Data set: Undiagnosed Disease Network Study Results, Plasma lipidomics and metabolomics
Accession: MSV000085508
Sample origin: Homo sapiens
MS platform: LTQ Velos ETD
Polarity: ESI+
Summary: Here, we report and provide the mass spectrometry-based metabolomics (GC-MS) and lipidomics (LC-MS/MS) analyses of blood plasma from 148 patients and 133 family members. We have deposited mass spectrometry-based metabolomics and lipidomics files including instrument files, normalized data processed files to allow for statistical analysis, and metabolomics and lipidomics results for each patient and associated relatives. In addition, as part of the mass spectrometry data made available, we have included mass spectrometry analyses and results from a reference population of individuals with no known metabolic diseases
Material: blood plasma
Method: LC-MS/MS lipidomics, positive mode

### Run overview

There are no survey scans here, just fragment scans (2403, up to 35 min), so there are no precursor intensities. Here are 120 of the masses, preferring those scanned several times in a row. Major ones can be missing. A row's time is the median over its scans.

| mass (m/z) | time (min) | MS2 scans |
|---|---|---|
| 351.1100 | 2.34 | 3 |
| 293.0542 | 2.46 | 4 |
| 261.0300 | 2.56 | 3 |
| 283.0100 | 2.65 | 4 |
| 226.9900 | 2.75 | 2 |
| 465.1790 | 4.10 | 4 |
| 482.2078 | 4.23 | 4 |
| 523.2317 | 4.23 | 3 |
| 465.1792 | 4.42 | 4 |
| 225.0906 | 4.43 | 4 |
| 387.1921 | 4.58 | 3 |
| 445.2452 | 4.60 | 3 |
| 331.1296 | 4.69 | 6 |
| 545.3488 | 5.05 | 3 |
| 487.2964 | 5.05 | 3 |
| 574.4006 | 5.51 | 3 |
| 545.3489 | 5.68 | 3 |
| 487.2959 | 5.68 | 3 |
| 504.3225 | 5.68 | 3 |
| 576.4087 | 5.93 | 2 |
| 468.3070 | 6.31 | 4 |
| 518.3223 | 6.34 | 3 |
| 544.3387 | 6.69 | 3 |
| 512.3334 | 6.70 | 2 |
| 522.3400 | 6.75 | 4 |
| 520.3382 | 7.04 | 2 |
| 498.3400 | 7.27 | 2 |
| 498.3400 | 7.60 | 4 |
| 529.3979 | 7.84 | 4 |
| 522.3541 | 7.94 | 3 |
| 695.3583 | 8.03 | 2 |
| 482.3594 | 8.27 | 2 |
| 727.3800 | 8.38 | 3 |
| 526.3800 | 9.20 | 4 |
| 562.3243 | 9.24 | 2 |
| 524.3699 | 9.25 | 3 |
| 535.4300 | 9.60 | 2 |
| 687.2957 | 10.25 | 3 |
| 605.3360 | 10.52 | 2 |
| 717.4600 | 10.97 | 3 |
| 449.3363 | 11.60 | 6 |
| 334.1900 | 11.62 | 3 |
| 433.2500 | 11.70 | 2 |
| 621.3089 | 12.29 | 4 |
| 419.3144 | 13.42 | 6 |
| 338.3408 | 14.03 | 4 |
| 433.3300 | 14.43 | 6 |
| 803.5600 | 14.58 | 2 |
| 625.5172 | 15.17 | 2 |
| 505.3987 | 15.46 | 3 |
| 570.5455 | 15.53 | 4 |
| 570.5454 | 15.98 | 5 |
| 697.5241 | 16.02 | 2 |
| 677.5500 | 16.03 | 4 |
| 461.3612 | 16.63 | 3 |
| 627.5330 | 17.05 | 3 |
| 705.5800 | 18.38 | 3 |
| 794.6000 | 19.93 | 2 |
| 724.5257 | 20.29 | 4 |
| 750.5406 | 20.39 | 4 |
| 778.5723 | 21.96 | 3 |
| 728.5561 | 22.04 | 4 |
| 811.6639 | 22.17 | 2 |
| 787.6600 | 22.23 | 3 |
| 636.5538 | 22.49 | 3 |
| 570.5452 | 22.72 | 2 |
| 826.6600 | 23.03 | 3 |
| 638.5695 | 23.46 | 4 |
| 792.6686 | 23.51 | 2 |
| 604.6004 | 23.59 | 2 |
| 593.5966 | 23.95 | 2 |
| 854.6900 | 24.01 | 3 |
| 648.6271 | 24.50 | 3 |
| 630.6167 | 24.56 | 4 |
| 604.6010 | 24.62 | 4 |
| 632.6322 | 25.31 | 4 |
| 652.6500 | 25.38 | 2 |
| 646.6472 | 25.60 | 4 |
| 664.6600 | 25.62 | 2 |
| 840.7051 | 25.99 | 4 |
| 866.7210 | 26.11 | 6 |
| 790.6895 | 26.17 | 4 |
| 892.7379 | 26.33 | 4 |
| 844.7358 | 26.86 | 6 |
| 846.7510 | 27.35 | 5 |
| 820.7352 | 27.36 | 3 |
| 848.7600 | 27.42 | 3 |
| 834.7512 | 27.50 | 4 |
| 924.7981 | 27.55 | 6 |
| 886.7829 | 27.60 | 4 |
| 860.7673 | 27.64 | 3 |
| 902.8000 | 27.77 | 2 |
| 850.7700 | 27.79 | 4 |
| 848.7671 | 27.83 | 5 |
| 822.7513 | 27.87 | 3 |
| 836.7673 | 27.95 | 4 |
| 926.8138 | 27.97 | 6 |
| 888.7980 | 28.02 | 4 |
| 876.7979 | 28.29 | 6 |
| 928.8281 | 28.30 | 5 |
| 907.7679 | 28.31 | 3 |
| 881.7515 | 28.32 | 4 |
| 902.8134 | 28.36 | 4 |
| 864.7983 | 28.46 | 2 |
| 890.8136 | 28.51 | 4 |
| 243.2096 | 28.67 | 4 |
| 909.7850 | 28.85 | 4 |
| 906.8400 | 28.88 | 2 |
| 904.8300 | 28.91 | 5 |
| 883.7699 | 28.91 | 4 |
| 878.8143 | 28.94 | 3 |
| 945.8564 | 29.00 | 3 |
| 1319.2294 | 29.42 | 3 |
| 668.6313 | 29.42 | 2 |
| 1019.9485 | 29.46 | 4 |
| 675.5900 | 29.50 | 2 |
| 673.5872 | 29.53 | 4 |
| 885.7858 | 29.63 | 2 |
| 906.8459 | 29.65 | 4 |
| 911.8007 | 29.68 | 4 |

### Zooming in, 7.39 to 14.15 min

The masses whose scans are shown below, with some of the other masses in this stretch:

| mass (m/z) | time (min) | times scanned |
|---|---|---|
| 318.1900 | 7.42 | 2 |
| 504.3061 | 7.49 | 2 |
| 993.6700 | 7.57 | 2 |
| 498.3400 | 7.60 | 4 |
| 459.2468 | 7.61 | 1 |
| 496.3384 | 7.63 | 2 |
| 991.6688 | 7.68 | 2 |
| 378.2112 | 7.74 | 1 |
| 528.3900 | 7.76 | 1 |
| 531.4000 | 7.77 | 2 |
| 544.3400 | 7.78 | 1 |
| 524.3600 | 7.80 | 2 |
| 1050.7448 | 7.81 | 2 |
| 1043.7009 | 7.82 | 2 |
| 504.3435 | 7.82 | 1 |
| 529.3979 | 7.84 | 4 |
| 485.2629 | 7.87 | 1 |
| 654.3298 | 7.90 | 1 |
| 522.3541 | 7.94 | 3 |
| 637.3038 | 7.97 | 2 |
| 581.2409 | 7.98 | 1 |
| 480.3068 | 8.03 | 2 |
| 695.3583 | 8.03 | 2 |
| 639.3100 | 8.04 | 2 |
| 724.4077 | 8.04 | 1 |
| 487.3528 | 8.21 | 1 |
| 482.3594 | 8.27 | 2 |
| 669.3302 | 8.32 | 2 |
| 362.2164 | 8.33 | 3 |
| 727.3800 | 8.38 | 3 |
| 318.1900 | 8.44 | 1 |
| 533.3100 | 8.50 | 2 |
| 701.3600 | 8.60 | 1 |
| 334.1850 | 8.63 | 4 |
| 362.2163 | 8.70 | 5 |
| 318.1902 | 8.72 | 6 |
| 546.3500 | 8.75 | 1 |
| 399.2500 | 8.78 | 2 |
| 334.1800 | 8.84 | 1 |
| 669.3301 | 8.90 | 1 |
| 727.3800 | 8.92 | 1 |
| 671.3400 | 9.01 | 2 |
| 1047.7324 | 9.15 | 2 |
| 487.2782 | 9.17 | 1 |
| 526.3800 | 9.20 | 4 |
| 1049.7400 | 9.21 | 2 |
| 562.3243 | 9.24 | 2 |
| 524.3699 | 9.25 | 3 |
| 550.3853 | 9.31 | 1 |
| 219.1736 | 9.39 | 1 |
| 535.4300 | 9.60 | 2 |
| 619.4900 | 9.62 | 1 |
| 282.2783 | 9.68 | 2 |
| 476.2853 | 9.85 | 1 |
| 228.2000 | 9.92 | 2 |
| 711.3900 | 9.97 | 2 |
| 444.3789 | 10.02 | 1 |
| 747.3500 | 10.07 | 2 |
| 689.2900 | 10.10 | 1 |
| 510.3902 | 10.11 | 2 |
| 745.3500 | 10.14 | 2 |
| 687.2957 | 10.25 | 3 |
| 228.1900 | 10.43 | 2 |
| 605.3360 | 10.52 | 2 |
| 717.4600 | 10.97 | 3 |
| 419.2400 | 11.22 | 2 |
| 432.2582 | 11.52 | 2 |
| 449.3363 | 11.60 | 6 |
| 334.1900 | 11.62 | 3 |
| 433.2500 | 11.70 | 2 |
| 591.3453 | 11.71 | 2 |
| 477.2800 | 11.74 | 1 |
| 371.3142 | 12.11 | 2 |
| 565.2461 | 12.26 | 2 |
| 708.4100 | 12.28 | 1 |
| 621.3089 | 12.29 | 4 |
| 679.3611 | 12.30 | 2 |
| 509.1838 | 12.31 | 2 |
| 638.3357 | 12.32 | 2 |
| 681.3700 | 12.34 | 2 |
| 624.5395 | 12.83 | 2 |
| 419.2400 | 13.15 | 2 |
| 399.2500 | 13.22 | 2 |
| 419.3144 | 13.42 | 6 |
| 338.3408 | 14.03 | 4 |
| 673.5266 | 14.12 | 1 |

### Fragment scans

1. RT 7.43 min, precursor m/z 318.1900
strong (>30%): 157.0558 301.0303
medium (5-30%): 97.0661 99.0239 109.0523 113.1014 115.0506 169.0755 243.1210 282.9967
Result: The ion is C15H28NO6+. A better scan would help confirm this.

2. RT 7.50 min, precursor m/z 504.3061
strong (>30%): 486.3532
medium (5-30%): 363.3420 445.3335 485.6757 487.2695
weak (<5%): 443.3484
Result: The ion is C25H47NO7P+. A better scan would help confirm this. Much of the strong signal is not assigned to this ion.

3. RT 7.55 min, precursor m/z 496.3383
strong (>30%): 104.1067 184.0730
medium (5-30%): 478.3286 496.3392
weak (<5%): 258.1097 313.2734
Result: Level 3: LPC 16:0 | C24H50NO7P | [M+H]+. Branching and the place of the chain on the backbone are not determined.

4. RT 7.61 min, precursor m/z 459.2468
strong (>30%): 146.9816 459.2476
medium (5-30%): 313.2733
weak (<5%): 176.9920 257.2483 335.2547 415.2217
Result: [M+Na]+ of C21H41O7P; a weak lead is C=COP(=O)(O)OCC(O)COC(=O)CCCCCCCCCCCCCCC or something close to it. Estimated probability 0.51. Class: Glycerophospholipids.
Chance of each structure for C21H41O7P [M+Na]+: C=COP(=O)(O)OCC(O)COC(=O)CCCCCCCCCCCCCCC: 0.25 | CCCCCCCCCCCCCCCC(=O)OCC(O)COP1(=O)OCCO1 (in silico): 0.10 | none of these: 0.65

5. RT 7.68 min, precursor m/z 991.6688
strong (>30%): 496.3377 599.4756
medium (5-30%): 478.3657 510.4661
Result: Comes out with scan 3, and the two masses fit one molecule, C24H50NO7P, as [M+H]+ there and [2M+H]+ here. So this ion is probably C48H101N2O14P2+.

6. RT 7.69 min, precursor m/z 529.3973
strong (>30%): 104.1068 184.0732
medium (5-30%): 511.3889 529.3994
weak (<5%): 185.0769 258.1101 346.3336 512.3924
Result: Neutral losses: H2O to 511.3889. By mass alone: 104.1068 C5H14NO+. No formula scored well. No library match.

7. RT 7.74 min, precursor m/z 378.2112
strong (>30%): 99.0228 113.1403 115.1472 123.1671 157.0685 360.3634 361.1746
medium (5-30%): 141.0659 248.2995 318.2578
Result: By mass alone: 141.0659 C6H9N2O2+, 115.1472 C8H19+. No formula scored well. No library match.

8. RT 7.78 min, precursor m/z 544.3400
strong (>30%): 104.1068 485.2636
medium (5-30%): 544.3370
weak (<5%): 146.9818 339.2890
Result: Probably LPC 20:4, C28H50NO7P, as [M+H]+. Estimated probability 0.87.

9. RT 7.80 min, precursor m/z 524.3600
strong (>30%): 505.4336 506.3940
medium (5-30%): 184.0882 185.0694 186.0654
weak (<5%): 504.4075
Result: The ion is C26H53NO7P+. The selected precursor is its M+2 isotope peak.

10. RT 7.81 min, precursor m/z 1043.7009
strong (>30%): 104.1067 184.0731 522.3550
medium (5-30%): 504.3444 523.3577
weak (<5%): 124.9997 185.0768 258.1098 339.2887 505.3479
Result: The ion is C52H105N2O14P2+. Estimated probability 0.99. Class: Glycerophospholipids.

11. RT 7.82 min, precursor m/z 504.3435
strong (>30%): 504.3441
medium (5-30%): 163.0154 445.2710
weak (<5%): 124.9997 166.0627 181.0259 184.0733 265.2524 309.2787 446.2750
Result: [M+H]+ of LPC O-18:3, C26H50NO6P. Estimated probability 0.91.

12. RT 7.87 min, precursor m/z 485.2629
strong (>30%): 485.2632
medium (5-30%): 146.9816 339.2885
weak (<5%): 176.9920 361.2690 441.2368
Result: C23H43NaO7P+; most likely C23H43O7P as [M+Na]+. No structure assigned. Estimated probability 0.95. Class: Glycerophospholipids.
Chance of each structure for C23H43O7P [M+Na]+: CCCCCCCCC=CCCCCCCCC(=O)OCC(O)COP1(=O)OCCO1 (in silico): 0.17 | C=COP(=O)(O)OCC(O)COC(=O)CCCCCCCC=CCCCCCCCC (in silico): 0.03 | none of these: 0.80

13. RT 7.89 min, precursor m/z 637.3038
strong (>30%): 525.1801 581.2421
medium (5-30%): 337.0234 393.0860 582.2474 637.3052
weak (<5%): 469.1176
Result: Neutral losses: C4H8 to 581.2421. Best ion formula, uncertain: C33H51O8P2+. This ion alone may not settle the call. Estimated probability 0.63.

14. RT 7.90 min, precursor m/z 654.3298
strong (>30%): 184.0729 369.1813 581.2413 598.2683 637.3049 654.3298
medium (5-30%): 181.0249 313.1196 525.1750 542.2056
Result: Neutral losses: NH3 to 637.3049, C4H8 to 598.2683. Best ion formula, uncertain: C33H54NO8P2+. A better scan would help confirm this. Estimated probability 0.79.

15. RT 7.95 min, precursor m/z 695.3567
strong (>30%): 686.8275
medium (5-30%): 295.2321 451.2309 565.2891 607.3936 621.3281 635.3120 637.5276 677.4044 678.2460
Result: Best ion formula, uncertain: C35H57N2O8P2+. This ion alone may not settle the call.

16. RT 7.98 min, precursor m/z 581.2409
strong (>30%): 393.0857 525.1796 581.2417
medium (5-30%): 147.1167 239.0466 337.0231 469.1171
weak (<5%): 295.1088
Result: Neutral losses: C4H8 to 525.1796. By mass alone: 147.1167 C11H15+. Ranked ion formulas (unconfirmed): C29H43O8P2+, score 0.19. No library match.

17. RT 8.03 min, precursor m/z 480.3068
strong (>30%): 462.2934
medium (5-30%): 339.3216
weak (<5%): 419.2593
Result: The ion is C23H47NO7P+. A better scan would help confirm this.

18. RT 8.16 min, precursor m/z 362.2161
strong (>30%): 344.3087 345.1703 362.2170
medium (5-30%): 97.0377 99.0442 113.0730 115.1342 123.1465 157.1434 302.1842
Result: The ion is C17H32NO7+. A better scan would help confirm this.

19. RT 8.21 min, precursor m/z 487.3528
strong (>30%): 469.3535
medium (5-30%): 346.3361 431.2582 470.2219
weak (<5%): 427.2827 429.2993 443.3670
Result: Best ion formula, uncertain: C29H47N2O4+. A better scan would help confirm this. Much of the strong signal is not assigned to this ion.

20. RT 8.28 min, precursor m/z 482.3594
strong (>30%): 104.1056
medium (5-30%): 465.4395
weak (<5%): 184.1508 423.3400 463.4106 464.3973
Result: The ion is C24H53NO6P+. A better scan would help confirm this.

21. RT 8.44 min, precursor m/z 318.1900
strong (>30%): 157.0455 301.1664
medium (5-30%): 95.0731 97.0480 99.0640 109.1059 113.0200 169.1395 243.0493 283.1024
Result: The ion is C15H28NO6+. A better scan would help confirm this.

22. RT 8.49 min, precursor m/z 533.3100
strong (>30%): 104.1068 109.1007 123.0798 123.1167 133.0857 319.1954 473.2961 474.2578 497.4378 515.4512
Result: By mass alone: 133.0857 C6H13O3+, 123.1167 C9H15+, 109.1007 C8H13+, 104.1068 C5H14NO+. No formula scored well. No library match.

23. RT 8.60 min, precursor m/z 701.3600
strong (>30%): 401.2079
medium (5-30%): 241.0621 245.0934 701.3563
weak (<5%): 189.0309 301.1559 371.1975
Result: Best ion formula, uncertain: C35H59O10P2+. Estimated probability 0.75.

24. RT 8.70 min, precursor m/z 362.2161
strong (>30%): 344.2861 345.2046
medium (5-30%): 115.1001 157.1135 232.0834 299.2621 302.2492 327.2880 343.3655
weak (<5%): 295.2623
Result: The ion is C17H32NO7+. A better scan would help confirm this.

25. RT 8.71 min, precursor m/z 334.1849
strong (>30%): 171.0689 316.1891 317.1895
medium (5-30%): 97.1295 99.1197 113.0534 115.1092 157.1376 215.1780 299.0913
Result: The ion is C15H28NO7+. A better scan would help confirm this.

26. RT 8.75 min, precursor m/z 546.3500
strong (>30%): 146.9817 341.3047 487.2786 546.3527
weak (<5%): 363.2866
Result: Neutral losses: C3H9N to 487.2786. Probably LPC 18:0, C26H54NO7P, as [M+Na]+. Estimated probability 0.74.

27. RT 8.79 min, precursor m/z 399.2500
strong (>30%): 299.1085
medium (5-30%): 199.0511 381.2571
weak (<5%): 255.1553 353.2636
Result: The ion is C18H40O7P+. A better scan would help confirm this. Much of the strong signal is not assigned to this ion.

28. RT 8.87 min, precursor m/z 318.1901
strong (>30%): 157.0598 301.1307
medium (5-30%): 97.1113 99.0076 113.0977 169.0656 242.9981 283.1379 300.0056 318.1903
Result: The ion is C15H28NO6+. A better scan would help confirm this. Much of the strong signal is not assigned to this ion.

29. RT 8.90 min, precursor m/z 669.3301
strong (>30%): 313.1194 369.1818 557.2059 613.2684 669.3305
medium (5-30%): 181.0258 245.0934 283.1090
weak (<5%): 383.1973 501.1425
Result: Neutral losses: C4H8 to 613.2684. Ranked ion formulas (unconfirmed): C41H46N2NaO5+, score 0.11. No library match.

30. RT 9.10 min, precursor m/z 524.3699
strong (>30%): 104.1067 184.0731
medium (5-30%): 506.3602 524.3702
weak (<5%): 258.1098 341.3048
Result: [M+H]+ of LPC 18:0, C26H54NO7P (rule-based lipid annotation).

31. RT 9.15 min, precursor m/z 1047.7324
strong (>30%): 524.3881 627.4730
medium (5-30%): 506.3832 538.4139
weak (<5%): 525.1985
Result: The ion is C52H109N2O14P2+. A better scan would help confirm this. Much of the strong signal is not assigned to this ion.

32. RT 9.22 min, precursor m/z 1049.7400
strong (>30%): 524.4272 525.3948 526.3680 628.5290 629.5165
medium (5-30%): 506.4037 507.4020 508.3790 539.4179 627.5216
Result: The ion is C52H109N2O14P2+. The selected precursor is its M+2 isotope peak.

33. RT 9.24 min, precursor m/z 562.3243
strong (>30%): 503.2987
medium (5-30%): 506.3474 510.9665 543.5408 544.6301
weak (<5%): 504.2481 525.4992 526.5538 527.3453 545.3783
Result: Elutes with scan 30, and together they fit one molecule, C26H54NO7P, as [M+H]+ there and [M+K]+ here. So this ion is probably C26H54KNO7P+.

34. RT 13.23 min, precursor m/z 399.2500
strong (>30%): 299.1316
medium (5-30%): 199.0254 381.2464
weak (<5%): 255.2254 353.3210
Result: The ion is C18H40O7P+. A better scan would help confirm this. Much of the strong signal is not assigned to this ion.

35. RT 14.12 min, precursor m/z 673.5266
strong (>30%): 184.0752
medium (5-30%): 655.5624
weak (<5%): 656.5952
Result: C37H74N2O6P+; most likely C37H73N2O6P as [M+H]+. No structure assigned. Estimated probability 0.87. Class: Sphingolipids.

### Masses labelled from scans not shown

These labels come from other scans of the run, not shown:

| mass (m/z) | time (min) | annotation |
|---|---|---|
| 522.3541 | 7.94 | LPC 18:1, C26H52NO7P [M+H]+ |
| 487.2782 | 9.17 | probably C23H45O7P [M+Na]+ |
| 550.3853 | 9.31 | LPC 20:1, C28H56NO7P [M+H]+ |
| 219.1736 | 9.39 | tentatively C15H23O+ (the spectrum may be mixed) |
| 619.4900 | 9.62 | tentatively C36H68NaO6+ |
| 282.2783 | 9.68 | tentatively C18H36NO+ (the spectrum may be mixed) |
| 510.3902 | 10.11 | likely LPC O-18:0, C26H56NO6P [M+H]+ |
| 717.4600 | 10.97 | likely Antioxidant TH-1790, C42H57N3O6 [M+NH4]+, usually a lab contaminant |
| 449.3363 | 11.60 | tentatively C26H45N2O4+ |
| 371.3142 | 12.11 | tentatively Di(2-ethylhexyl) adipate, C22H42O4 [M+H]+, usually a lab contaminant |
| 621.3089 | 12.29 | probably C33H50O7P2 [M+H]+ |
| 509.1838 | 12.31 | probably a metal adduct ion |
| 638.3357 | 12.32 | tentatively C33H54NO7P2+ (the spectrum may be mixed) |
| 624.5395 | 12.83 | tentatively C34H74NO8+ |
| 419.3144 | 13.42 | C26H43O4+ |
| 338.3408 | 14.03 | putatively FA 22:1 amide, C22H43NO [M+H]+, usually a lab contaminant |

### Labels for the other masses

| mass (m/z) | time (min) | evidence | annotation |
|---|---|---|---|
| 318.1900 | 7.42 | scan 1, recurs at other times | probably C15H28NO6+ (perhaps background, or a peak's tail) |
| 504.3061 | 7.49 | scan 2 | probably C25H47NO7P+ (the spectrum may be mixed) |
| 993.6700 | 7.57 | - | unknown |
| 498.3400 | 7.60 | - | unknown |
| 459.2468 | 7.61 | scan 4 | tentatively C=COP(=O)(O)OCC(O)COC(=O)CCCCCCCCCCCCCCC or an isomer, C21H41O7P [M+Na]+ |
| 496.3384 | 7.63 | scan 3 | LPC 16:0, C24H50NO7P [M+H]+ |
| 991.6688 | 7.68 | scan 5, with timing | probably [2M+H]+ of the molecule that gives 496.3384 (LPC 16:0) |
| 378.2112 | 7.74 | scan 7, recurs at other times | unknown (perhaps background, or a peak's tail) |
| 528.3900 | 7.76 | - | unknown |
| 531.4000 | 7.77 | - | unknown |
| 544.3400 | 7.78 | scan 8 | likely LPC 20:4, C28H50NO7P [M+H]+ |
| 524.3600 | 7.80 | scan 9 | perhaps an isotope peak of C26H53NO7P+ |
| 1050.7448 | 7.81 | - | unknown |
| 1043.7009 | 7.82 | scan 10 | C52H105N2O14P2+ |
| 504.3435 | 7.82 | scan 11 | LPC O-18:3, C26H50NO6P [M+H]+ |
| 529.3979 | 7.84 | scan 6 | unknown |
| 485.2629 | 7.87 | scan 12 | probably C23H43O7P [M+Na]+ |
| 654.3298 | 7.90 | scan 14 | tentatively C33H54NO8P2+ |
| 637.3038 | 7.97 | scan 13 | tentatively C33H51O8P2+ |
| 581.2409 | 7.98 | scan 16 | unknown |
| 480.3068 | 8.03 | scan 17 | probably C23H47NO7P+ |
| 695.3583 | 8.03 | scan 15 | tentatively C35H57N2O8P2+ |
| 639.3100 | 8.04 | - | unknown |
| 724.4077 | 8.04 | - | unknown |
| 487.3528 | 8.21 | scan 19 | tentatively C29H47N2O4+ (the spectrum may be mixed) |
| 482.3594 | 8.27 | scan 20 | probably C24H53NO6P+ |
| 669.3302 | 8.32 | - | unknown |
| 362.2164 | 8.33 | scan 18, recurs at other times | probably C17H32NO7+ (perhaps background, or a peak's tail) |
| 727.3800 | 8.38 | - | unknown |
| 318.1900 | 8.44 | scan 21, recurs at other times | probably C15H28NO6+ (perhaps background, or a peak's tail) |
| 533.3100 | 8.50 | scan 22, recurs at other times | unknown (perhaps background, or a peak's tail) |
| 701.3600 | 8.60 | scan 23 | tentatively C35H59O10P2+ |
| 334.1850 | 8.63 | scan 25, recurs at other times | probably C15H28NO7+ (perhaps background, or a peak's tail) |
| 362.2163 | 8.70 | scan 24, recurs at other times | probably C17H32NO7+ (perhaps background, or a peak's tail) |
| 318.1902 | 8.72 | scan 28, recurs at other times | probably C15H28NO6+ (the spectrum may be mixed) (perhaps background, or a peak's tail) |
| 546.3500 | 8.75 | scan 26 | likely LPC 18:0, C26H54NO7P [M+Na]+ |
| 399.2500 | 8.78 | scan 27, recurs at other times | probably C18H40O7P+ (the spectrum may be mixed) (perhaps background, or a peak's tail) |
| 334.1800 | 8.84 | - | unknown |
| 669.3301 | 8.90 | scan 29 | unknown |
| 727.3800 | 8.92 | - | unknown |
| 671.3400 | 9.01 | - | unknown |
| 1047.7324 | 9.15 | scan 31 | probably C52H109N2O14P2+ (the spectrum may be mixed) |
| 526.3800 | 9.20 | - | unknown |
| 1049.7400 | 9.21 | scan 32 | perhaps an isotope peak of C52H109N2O14P2+ |
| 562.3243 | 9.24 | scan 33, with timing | probably [M+K]+ of the molecule that gives 524.3699 (LPC 18:0) |
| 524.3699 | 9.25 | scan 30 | LPC 18:0, C26H54NO7P [M+H]+ |
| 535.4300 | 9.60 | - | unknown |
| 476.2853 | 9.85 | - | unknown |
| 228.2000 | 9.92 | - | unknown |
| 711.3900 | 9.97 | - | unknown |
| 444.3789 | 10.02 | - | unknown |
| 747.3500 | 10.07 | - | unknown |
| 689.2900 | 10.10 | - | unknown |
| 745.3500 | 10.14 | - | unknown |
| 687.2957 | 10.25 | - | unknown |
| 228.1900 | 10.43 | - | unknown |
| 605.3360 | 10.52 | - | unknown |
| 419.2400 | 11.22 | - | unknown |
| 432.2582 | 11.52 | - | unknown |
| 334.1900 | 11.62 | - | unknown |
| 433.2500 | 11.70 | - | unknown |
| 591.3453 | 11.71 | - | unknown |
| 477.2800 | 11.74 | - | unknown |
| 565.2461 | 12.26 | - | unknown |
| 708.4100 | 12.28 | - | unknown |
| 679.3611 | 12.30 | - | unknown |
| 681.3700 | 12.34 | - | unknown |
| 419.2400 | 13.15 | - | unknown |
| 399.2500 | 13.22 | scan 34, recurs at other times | probably C18H40O7P+ (the spectrum may be mixed) (perhaps background, or a peak's tail) |
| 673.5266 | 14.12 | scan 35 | probably C37H73N2O6P [M+H]+ |

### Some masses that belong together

- At 7.63 min, 2 masses probably come from one molecule, LPC 16:0 (C24H50NO7P): 496.3384 [M+H]+ and 991.6688 [2M+H]+.
- At 9.25 min, 2 masses probably come from one molecule, LPC 18:0 (C26H54NO7P): 524.3699 [M+H]+ and 562.3243 [M+K]+.